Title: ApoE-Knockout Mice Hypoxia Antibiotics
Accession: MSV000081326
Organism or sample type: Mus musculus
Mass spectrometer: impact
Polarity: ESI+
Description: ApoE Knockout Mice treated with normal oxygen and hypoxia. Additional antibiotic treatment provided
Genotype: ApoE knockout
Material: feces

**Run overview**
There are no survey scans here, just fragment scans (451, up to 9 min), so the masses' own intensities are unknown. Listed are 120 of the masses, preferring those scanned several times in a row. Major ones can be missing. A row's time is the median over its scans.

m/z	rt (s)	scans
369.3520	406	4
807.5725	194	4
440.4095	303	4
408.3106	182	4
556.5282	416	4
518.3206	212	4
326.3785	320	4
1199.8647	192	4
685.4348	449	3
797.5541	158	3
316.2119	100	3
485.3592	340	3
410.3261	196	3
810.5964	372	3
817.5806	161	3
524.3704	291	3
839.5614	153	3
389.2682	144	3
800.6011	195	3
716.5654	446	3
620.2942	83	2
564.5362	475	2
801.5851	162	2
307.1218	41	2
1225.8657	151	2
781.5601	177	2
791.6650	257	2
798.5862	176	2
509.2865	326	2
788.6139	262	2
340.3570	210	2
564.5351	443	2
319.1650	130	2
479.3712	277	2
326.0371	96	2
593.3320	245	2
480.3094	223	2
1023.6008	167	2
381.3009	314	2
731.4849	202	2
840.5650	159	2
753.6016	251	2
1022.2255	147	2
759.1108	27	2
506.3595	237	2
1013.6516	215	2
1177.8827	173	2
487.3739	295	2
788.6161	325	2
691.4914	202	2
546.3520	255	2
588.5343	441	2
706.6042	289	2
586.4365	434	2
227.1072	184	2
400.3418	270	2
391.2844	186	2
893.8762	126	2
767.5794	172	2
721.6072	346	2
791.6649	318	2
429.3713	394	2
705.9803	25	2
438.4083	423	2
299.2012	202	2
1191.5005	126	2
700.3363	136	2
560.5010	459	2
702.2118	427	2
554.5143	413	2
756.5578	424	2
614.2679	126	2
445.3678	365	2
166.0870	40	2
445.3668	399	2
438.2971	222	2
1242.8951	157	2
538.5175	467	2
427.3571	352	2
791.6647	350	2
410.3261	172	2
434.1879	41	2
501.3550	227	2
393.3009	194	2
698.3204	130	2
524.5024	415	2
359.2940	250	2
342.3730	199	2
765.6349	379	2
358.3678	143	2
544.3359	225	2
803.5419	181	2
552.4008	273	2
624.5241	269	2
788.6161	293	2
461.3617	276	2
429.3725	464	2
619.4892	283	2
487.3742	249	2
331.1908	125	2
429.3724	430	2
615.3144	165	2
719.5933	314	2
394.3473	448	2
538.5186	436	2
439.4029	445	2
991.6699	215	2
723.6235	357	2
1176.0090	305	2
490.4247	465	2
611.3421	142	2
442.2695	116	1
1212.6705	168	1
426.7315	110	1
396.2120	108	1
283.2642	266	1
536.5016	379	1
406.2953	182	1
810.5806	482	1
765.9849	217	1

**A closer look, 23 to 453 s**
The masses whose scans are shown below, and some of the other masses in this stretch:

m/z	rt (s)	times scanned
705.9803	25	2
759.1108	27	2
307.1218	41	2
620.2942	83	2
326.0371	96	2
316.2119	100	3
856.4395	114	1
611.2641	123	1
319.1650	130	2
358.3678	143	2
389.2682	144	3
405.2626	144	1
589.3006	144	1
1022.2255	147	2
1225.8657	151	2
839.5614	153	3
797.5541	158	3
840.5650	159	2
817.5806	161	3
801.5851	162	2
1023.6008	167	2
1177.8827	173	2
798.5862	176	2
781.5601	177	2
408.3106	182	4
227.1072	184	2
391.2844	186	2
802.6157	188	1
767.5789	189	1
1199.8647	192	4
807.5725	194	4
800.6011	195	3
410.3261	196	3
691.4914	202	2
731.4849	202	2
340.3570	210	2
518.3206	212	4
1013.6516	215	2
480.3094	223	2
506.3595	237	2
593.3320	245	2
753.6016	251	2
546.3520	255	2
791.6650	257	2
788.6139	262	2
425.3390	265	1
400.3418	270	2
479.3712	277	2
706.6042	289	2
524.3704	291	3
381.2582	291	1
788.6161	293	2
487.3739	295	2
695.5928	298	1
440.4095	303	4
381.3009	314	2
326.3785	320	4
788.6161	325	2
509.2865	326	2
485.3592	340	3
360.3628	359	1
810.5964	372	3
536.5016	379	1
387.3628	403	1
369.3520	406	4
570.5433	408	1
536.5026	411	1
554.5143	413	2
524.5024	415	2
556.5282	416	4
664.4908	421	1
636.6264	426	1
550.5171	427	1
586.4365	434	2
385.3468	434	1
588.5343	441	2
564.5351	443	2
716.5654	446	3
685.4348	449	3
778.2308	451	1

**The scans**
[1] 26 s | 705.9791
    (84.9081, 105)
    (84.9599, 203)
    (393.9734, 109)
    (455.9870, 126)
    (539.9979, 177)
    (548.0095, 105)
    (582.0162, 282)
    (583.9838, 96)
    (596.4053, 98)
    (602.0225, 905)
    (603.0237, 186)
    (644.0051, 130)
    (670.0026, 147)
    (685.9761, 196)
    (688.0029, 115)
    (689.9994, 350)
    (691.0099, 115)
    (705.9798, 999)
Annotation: Precursor loses HF to 685.9761, HCl to 670.0026.

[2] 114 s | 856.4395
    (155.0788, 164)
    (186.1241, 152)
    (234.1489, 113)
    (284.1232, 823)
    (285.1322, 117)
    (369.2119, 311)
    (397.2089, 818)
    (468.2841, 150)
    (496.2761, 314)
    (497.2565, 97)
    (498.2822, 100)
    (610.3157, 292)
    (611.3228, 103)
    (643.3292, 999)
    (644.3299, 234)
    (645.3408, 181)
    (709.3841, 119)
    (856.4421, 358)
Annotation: Ion C37H62N9O14+, likely [M+H]+ of C37H61N9O14; structure open. Likely class: Carboxylic acids and derivatives.
Possible structures for C37H61N9O14 [M+H]+ (probability): 0.07 CCC(C)C(NC(=O)C(CCC(=O)O)NC(=O)CNC(=O)C1CCCN1C(=O)C(NC(=O)C(N)CC(N)=O)C(C)C)C(=O)NC(C(=O)NC(CCC(=O)O)C(=O)O)C(C)C (in silico) | 0.04 CC(C)CC(NC(=O)C(CCC(=O)O)NC(=O)CNC(=O)C1CCCN1C(=O)C(NC(=O)C(N)CC(N)=O)C(C)C)C(=O)NC(C(=O)NC(CCC(=O)O)C(=O)O)C(C)C (in silico) | 0.89 none of these

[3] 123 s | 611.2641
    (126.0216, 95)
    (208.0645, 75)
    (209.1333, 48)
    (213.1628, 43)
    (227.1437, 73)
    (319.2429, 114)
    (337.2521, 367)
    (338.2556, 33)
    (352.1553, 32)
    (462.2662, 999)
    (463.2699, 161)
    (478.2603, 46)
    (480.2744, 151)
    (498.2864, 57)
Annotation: Ion C26H47N2O10S2+, likely [M+NH4]+ of C26H43NO10S2; structure open. A better scan would help confirm this.

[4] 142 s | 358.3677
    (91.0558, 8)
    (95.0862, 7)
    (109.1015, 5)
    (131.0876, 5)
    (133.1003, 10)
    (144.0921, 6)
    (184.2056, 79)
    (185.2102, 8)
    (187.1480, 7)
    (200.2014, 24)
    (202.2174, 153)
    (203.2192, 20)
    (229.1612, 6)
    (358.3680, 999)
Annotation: Ion formula C22H48NO2+; adduct and structure open.
Possible structures for C22H48NO2 [M]+ (probability): 0.12 C[N+](C)(CCCCCCCCCCO)CCCCCCCCCCO (in silico) | 0.04 CCCCCCCCC(O)C[N+](C)(C)CC(O)CCCCCCCC (in silico) | 0.84 none of these

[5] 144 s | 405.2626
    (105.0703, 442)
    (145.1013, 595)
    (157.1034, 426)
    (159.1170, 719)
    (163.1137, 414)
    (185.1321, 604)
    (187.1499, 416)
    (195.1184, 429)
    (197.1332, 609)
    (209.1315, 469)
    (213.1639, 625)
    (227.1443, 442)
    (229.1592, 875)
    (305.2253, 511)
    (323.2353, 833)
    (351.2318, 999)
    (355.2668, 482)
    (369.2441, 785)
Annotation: Ion C24H37O5+, likely [M+H]+ of C24H36O5; structure open. Likely class: Steroids and steroid derivatives.

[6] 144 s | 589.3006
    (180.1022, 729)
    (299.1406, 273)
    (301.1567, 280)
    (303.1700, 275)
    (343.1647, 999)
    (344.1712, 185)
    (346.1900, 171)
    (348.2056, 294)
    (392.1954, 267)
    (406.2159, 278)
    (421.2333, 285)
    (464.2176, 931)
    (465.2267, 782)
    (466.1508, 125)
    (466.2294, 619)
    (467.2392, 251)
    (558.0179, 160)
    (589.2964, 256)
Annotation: Ion C33H41N4O6+, likely [M+H]+ of C33H40N4O6; structure open. Likely class: Tetrapyrroles and derivatives.
Possible structures for C33H40N4O6 [M+H]+ (probability): 0.50 C=CC1=C(C)C(CC2=NC(=Cc3[nH]c(CC4NC(=O)C(C)=C4CC)c(C)c3CCC(=O)O)C(CCC(=O)O)=C2C)NC1=O | 0.50 none of these

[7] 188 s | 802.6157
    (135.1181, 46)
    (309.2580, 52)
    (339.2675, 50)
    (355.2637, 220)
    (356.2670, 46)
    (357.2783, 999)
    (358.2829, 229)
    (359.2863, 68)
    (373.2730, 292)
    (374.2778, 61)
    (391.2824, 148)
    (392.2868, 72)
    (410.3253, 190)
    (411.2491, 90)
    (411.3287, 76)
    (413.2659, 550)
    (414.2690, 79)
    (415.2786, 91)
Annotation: Ion formula C48H84NO8+; adduct and structure open. Another ion of the same compound would help confirm this.

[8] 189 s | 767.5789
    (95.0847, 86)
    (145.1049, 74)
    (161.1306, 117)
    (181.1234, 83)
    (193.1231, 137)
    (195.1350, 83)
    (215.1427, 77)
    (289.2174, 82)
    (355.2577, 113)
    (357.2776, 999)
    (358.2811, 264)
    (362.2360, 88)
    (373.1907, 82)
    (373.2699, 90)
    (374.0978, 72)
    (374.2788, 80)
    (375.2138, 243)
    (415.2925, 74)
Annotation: Ion C48H79O7+, likely [M+H]+ of C48H78O7; structure open. Likely class: Steroids and steroid derivatives. A better scan would help confirm this.
Possible structures for C48H78O7 [M+H]+ (probability): 0.10 CC(CCC(=O)OC1CCC2(C)C(C1)CC(O)C1C2CCC2(C)C(C(C)CCC(=O)O)CCC12)C1CCC2C3C(O)CC4CC(O)CCC4(C)C3CCC12C | 0.07 CC(CCC(=O)OC1CCC2(C)C(CCC3C2CC(O)C2(C)C(C(C)CCC(=O)O)CCC32)C1)C1CCC2C3CCC4CC(O)CCC4(C)C3CC(O)C12C | 0.03 CC(CCC(=O)O)C1CCC2C3C(O)CC4CC(OC(=O)CCC(C)C5CCC6C7CCC8CC(O)CCC8(C)C7CC(O)C56C)CCC4(C)C3CCC12C | 0.03 CC(CCC(=O)OC1CCC2(C)C(C1)CC(O)C1C2CCC2(C)C(C(C)CCC(=O)O)CCC12)C1CCC2C3CC(O)C4CC(O)CCC4(C)C3CCC12C | 0.03 CC(CCC(=O)OC1CC2CC(O)CCC2(C)C2CCC3(C)C(C(C)CCC(=O)O)CCC3C12)C1CCC2C3C(O)CC4CC(O)CCC4(C)C3CCC12C | 0.74 none of these

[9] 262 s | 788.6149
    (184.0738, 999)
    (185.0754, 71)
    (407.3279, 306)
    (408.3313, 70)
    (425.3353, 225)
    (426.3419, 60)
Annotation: [M+H]+ of PC 36:1, C44H86NO8P (rule-based lipid annotation).

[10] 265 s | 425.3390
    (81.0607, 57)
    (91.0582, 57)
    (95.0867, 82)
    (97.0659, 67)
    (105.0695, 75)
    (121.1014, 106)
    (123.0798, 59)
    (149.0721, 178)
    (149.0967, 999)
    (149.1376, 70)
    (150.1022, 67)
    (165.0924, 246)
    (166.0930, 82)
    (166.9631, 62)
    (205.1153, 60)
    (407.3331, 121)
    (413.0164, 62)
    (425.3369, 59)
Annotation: Ion formula probably C29H45O2+. A better scan would help confirm this.

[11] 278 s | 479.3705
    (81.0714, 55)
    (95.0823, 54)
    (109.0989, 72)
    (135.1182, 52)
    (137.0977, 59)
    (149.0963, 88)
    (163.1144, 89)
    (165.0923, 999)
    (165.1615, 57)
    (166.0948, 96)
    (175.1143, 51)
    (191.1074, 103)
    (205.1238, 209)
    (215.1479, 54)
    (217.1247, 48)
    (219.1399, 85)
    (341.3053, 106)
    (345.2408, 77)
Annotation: Ion C29H51O5+, likely [M+H]+ of C29H50O5; structure open.
Possible structures for C29H50O5 [M+H]+ (probability): 0.45 Cc1c(C)c2c(c(C)c1O)CCC(C)(CCCC(C)CCCC(C)(O)CCC(O)C(C)(C)O)O2 | 0.09 Cc1c(C)c2c(c(C)c1O)CCC(C)(CCCC(CO)CCCC(CO)CCCC(C)CO)O2 | 0.07 CCC(O)C(O)CCC(C)(O)CCCC(C)CCCC1(C)CCc2c(C)c(O)c(C)c(C)c2O1 | 0.39 none of these

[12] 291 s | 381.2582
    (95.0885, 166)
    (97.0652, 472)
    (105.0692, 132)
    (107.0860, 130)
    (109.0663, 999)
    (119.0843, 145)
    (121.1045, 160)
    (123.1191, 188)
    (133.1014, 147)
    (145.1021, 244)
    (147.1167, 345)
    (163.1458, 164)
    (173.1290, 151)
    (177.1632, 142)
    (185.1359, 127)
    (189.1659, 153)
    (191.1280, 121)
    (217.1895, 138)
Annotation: Fragments with one fitting formula: 147.1167 C11H15+, 145.1021 C11H13+, 133.1014 C10H13+, 109.0663 C7H9O+, 107.0860 C8H11+.

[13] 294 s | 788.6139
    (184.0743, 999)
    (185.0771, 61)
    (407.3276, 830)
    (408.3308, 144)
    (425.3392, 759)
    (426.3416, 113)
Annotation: [M+H]+ of PC 36:1, C44H86NO8P (rule-based lipid annotation). Sum composition; the individual chains are not resolved.

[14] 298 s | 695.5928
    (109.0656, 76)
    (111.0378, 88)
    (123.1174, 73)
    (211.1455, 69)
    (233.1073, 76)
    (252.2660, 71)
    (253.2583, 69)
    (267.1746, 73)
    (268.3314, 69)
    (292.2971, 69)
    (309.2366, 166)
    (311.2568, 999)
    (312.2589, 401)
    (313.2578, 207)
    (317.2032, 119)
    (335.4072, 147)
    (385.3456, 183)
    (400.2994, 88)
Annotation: Fragments with one fitting formula: 123.1174 C9H15+, 109.0656 C7H9O+.

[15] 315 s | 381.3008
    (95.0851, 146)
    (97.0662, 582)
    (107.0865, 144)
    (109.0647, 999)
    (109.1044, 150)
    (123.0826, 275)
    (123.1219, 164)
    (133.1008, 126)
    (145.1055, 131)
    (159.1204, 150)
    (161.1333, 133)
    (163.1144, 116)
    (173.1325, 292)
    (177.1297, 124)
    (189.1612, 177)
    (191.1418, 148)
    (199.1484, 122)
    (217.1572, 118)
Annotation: Ion formula probably C23H41O4+.
Possible structures for C23H40O4 [M+H]+ (probability): 0.10 Persin, CCCCCC=CCC=CCCCCCCCC(=O)CC(O)COC(C)=O | 0.90 none of these

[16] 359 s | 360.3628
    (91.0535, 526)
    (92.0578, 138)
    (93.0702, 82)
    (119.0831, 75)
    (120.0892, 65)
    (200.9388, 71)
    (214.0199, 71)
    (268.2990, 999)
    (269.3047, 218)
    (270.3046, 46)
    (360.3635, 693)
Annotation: Fragments with one fitting formula: 93.0702 C7H9+. Candidate ion formulas, none certain: C25H46N+, score 0.78.

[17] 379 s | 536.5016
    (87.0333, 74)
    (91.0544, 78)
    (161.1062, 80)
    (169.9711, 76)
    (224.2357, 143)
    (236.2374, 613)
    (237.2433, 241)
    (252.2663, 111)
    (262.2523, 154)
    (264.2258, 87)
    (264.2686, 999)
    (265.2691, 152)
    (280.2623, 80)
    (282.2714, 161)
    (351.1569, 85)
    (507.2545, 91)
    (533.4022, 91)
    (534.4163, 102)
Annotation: Ion C34H66NO3+, likely [M+H]+ of C34H65NO3; structure open. Likely class: Sphingolipids. A better scan would help confirm this.

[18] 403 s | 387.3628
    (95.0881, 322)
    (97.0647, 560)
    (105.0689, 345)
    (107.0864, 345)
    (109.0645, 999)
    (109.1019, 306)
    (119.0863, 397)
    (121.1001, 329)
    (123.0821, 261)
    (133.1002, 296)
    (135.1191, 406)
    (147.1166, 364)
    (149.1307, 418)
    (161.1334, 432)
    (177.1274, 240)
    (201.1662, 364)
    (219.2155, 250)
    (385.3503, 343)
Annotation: [M+H]+ of C27H46O; probably Cholesterol, CC(C)CCCC(C)C1CCC2C3CC=C4CC(O)CCC4(C)C3CCC12C or a near isomer. Likely class: Steroids and steroid derivatives.
Possible structures for C27H46O [M+H]+ (probability): 0.13 Cholesterol, CC(C)CCCC(C)C1CCC2C3CC=C4CC(O)CCC4(C)C3CCC12C | 0.06 CC(C)CCCC(C)CC1CCC2C1CCC1C2CC=C2CC(O)CCC21C | 0.05 CC(C)CCCC(C)C1CC2C3CC=C4CC(O)CCC4(C)C3CCC2(C)C1 | 0.04 CC(CCC(C)(C)C)C1CCC2C3CC=C4CC(O)CCC4(C)C3CCC12C | 0.04 CCCCCCC(C)C1CCC2C3CC=C4CC(O)CCC4(C)C3CCC12C | 0.68 none of these

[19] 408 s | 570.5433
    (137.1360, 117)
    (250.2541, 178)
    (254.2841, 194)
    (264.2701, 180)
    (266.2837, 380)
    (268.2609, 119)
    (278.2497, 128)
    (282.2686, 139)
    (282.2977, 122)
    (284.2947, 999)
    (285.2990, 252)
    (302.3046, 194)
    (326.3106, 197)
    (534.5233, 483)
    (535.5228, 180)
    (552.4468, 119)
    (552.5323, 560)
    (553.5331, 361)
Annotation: Precursor loses H2O to 552.5323, 2 H2O to 534.5233. Probably Cer 35:0;O3, C35H71NO4, as [M+H]+.

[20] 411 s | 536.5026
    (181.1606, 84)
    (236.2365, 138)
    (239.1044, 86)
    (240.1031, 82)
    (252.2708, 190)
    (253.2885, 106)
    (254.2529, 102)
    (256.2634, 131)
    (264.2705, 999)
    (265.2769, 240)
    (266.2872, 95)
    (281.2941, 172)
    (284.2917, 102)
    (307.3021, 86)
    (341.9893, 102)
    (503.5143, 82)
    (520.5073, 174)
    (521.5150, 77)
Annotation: ceramide; Cer 18:1;O2/16:1; C34H65NO3; [M+H]+. Double-bond positions are not determined.

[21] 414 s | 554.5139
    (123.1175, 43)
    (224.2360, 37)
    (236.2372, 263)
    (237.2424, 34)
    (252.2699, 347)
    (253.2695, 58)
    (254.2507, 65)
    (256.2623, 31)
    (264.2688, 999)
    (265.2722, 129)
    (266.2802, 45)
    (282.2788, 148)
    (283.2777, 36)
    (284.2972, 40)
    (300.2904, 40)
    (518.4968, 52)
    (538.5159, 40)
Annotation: Ion C34H68NO4+, likely [M+H]+ of C34H67NO4; structure open.

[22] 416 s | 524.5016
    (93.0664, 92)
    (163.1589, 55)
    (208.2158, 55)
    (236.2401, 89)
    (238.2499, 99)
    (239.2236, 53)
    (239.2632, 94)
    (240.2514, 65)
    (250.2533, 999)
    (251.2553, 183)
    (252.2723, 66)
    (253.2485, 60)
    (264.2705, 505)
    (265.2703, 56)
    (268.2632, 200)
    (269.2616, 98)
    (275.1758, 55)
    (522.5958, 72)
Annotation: Level 3: Cer 33:1;O2 | C33H65NO3 | [M+H]+. Only the total of carbons and double bonds is known.

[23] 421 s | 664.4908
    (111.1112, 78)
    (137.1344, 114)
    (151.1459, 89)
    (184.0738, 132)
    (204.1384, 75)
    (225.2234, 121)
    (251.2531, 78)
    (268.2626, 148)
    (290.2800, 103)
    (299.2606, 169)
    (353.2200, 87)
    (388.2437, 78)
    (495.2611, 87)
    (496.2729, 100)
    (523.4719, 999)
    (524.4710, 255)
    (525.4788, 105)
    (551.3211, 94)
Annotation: Ion formula C35H71NO8P+; adduct and structure open. Likely class: Glycerophospholipids.

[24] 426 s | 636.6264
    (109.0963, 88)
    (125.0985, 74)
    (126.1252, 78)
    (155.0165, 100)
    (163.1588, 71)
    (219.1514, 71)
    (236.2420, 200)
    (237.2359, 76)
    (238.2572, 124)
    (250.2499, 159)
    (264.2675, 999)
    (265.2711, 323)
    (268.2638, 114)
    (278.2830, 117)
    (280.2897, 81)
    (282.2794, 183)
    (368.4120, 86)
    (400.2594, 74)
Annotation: Cer 18:1;O2/23:0, C41H81NO3, [M+H]+; ceramide by its class-specific fragments. Double-bond positions are not determined.

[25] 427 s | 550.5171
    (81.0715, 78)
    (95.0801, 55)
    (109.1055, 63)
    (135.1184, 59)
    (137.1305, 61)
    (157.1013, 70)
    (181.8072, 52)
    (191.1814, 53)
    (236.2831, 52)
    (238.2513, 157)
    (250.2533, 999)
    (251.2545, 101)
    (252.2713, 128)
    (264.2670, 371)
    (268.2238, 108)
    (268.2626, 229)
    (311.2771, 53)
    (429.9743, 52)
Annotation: Lipid: Cer 35:2;O2 (C35H67NO3, [M+H]+).

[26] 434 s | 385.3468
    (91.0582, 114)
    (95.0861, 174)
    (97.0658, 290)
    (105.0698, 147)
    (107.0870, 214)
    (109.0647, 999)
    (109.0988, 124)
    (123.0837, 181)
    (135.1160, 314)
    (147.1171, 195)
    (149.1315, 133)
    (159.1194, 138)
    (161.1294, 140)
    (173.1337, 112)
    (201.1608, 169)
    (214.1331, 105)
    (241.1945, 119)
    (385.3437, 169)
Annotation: Ion formula C27H45O+; adduct and structure open.

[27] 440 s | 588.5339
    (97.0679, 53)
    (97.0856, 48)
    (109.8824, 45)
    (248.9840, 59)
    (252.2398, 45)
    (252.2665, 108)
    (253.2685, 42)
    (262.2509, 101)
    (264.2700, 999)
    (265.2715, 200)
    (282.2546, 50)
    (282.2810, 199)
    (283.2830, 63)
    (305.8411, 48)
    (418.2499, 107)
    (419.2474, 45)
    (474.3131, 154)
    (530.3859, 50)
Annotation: Probably Cer 38:4;O2, C38H69NO3, as [M+H]+.

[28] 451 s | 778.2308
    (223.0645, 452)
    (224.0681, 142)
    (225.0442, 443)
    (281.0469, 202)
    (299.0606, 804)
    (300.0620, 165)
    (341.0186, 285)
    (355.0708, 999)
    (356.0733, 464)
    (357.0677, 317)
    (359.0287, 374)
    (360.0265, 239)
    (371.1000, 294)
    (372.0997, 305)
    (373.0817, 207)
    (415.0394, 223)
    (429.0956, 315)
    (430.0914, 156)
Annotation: Likely siloxane background ion.

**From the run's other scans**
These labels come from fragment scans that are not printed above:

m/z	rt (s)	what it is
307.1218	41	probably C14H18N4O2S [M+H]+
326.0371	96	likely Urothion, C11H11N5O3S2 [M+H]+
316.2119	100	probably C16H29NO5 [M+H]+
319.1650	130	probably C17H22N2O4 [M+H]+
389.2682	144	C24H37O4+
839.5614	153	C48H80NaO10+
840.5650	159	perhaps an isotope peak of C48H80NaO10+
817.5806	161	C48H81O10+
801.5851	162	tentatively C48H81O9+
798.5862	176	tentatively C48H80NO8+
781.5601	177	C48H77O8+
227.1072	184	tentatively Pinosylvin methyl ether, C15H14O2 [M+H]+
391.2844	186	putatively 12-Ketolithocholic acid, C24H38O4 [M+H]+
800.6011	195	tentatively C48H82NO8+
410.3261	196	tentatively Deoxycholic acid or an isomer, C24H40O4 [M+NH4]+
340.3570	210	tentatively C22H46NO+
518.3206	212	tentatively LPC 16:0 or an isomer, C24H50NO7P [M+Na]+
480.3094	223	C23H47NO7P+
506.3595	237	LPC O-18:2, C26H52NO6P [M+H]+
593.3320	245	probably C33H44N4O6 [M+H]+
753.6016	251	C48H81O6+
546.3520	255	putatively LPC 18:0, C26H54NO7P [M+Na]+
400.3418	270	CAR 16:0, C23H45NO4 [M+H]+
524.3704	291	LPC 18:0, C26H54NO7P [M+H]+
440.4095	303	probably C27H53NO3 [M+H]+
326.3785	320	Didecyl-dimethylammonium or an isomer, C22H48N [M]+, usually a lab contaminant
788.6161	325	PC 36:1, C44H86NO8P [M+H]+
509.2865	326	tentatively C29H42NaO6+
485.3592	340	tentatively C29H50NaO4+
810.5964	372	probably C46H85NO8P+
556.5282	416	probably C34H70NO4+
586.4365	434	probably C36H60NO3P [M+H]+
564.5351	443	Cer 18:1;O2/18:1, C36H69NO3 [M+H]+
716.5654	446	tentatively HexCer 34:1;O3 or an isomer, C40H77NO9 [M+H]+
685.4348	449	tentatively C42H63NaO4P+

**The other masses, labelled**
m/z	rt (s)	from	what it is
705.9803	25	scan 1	unassigned
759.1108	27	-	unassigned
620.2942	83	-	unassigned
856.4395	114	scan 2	probably C37H61N9O14 [M+H]+
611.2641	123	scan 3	probably C26H43NO10S2 [M+NH4]+
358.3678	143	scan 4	C22H48NO2+
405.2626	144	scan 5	probably C24H36O5 [M+H]+
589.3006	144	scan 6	probably C33H40N4O6 [M+H]+
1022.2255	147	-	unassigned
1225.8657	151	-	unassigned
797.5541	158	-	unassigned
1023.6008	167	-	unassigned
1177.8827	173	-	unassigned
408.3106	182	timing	probably [M+NH4]+ of the molecule that gives 391.2844 (putatively 12-Ketolithocholic acid)
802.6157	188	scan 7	probably C48H84NO8+
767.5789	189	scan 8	probably C48H78O7 [M+H]+
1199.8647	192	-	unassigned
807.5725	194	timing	probably [2M+Na]+ of the molecule that gives 410.3261 (tentatively Deoxycholic acid or an isomer)
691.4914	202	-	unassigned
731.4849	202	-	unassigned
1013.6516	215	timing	probably [2M+Na]+ of the molecule that gives 518.3206 (tentatively LPC 16:0 or an isomer)
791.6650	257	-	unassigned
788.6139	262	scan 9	PC 36:1, C44H86NO8P [M+H]+
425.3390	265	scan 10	tentatively C29H45O2+
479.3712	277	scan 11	probably C29H50O5 [M+H]+
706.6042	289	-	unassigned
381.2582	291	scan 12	unassigned
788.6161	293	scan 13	PC 36:1, C44H86NO8P [M+H]+
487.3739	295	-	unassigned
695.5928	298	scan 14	unassigned
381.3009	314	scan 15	tentatively C23H41O4+
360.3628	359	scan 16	unassigned
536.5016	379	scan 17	probably C34H65NO3 [M+H]+
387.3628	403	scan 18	likely Cholesterol or an isomer, C27H46O [M+H]+
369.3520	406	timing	probably [M+H-H2O]+ of the molecule that gives 387.3628 (likely Cholesterol or an isomer)
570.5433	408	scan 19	likely Cer 35:0;O3, C35H71NO4 [M+H]+
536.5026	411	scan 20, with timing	Cer 18:1;O2/16:1, C34H65NO3 [M+H]+, though it may just be [M+H-H2O]+ of the molecule that gives 554.5143 (C34H67NO4)
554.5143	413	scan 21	probably C34H67NO4 [M+H]+
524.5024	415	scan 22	Cer 33:1;O2, C33H65NO3 [M+H]+
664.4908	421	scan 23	C35H71NO8P+
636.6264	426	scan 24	Cer 18:1;O2/23:0, C41H81NO3 [M+H]+
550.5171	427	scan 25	Cer 35:2;O2, C35H67NO3 [M+H]+
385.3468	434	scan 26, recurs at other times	C27H45O+ (perhaps background, or a peak's tail)
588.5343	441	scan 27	likely Cer 38:4;O2, C38H69NO3 [M+H]+
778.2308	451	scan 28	probably a siloxane background ion

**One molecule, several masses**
- At 186 s, 2 masses probably come from one molecule, putatively 12-Ketolithocholic acid (C24H38O4): 391.2844 [M+H]+ and 408.3106 [M+NH4]+.
- At 196 s, 2 masses probably come from one molecule, tentatively Deoxycholic acid or an isomer (C24H40O4): 410.3261 [M+NH4]+ and 807.5725 [2M+Na]+.
- At 212 s, 2 masses probably come from one molecule, tentatively LPC 16:0 or an isomer (C24H50NO7P): 518.3206 [M+Na]+ and 1013.6516 [2M+Na]+.
- At 403 s, 2 masses probably come from one molecule, likely Cholesterol or an isomer (C27H46O): 387.3628 [M+H]+ and 369.3520 [M+H-H2O]+.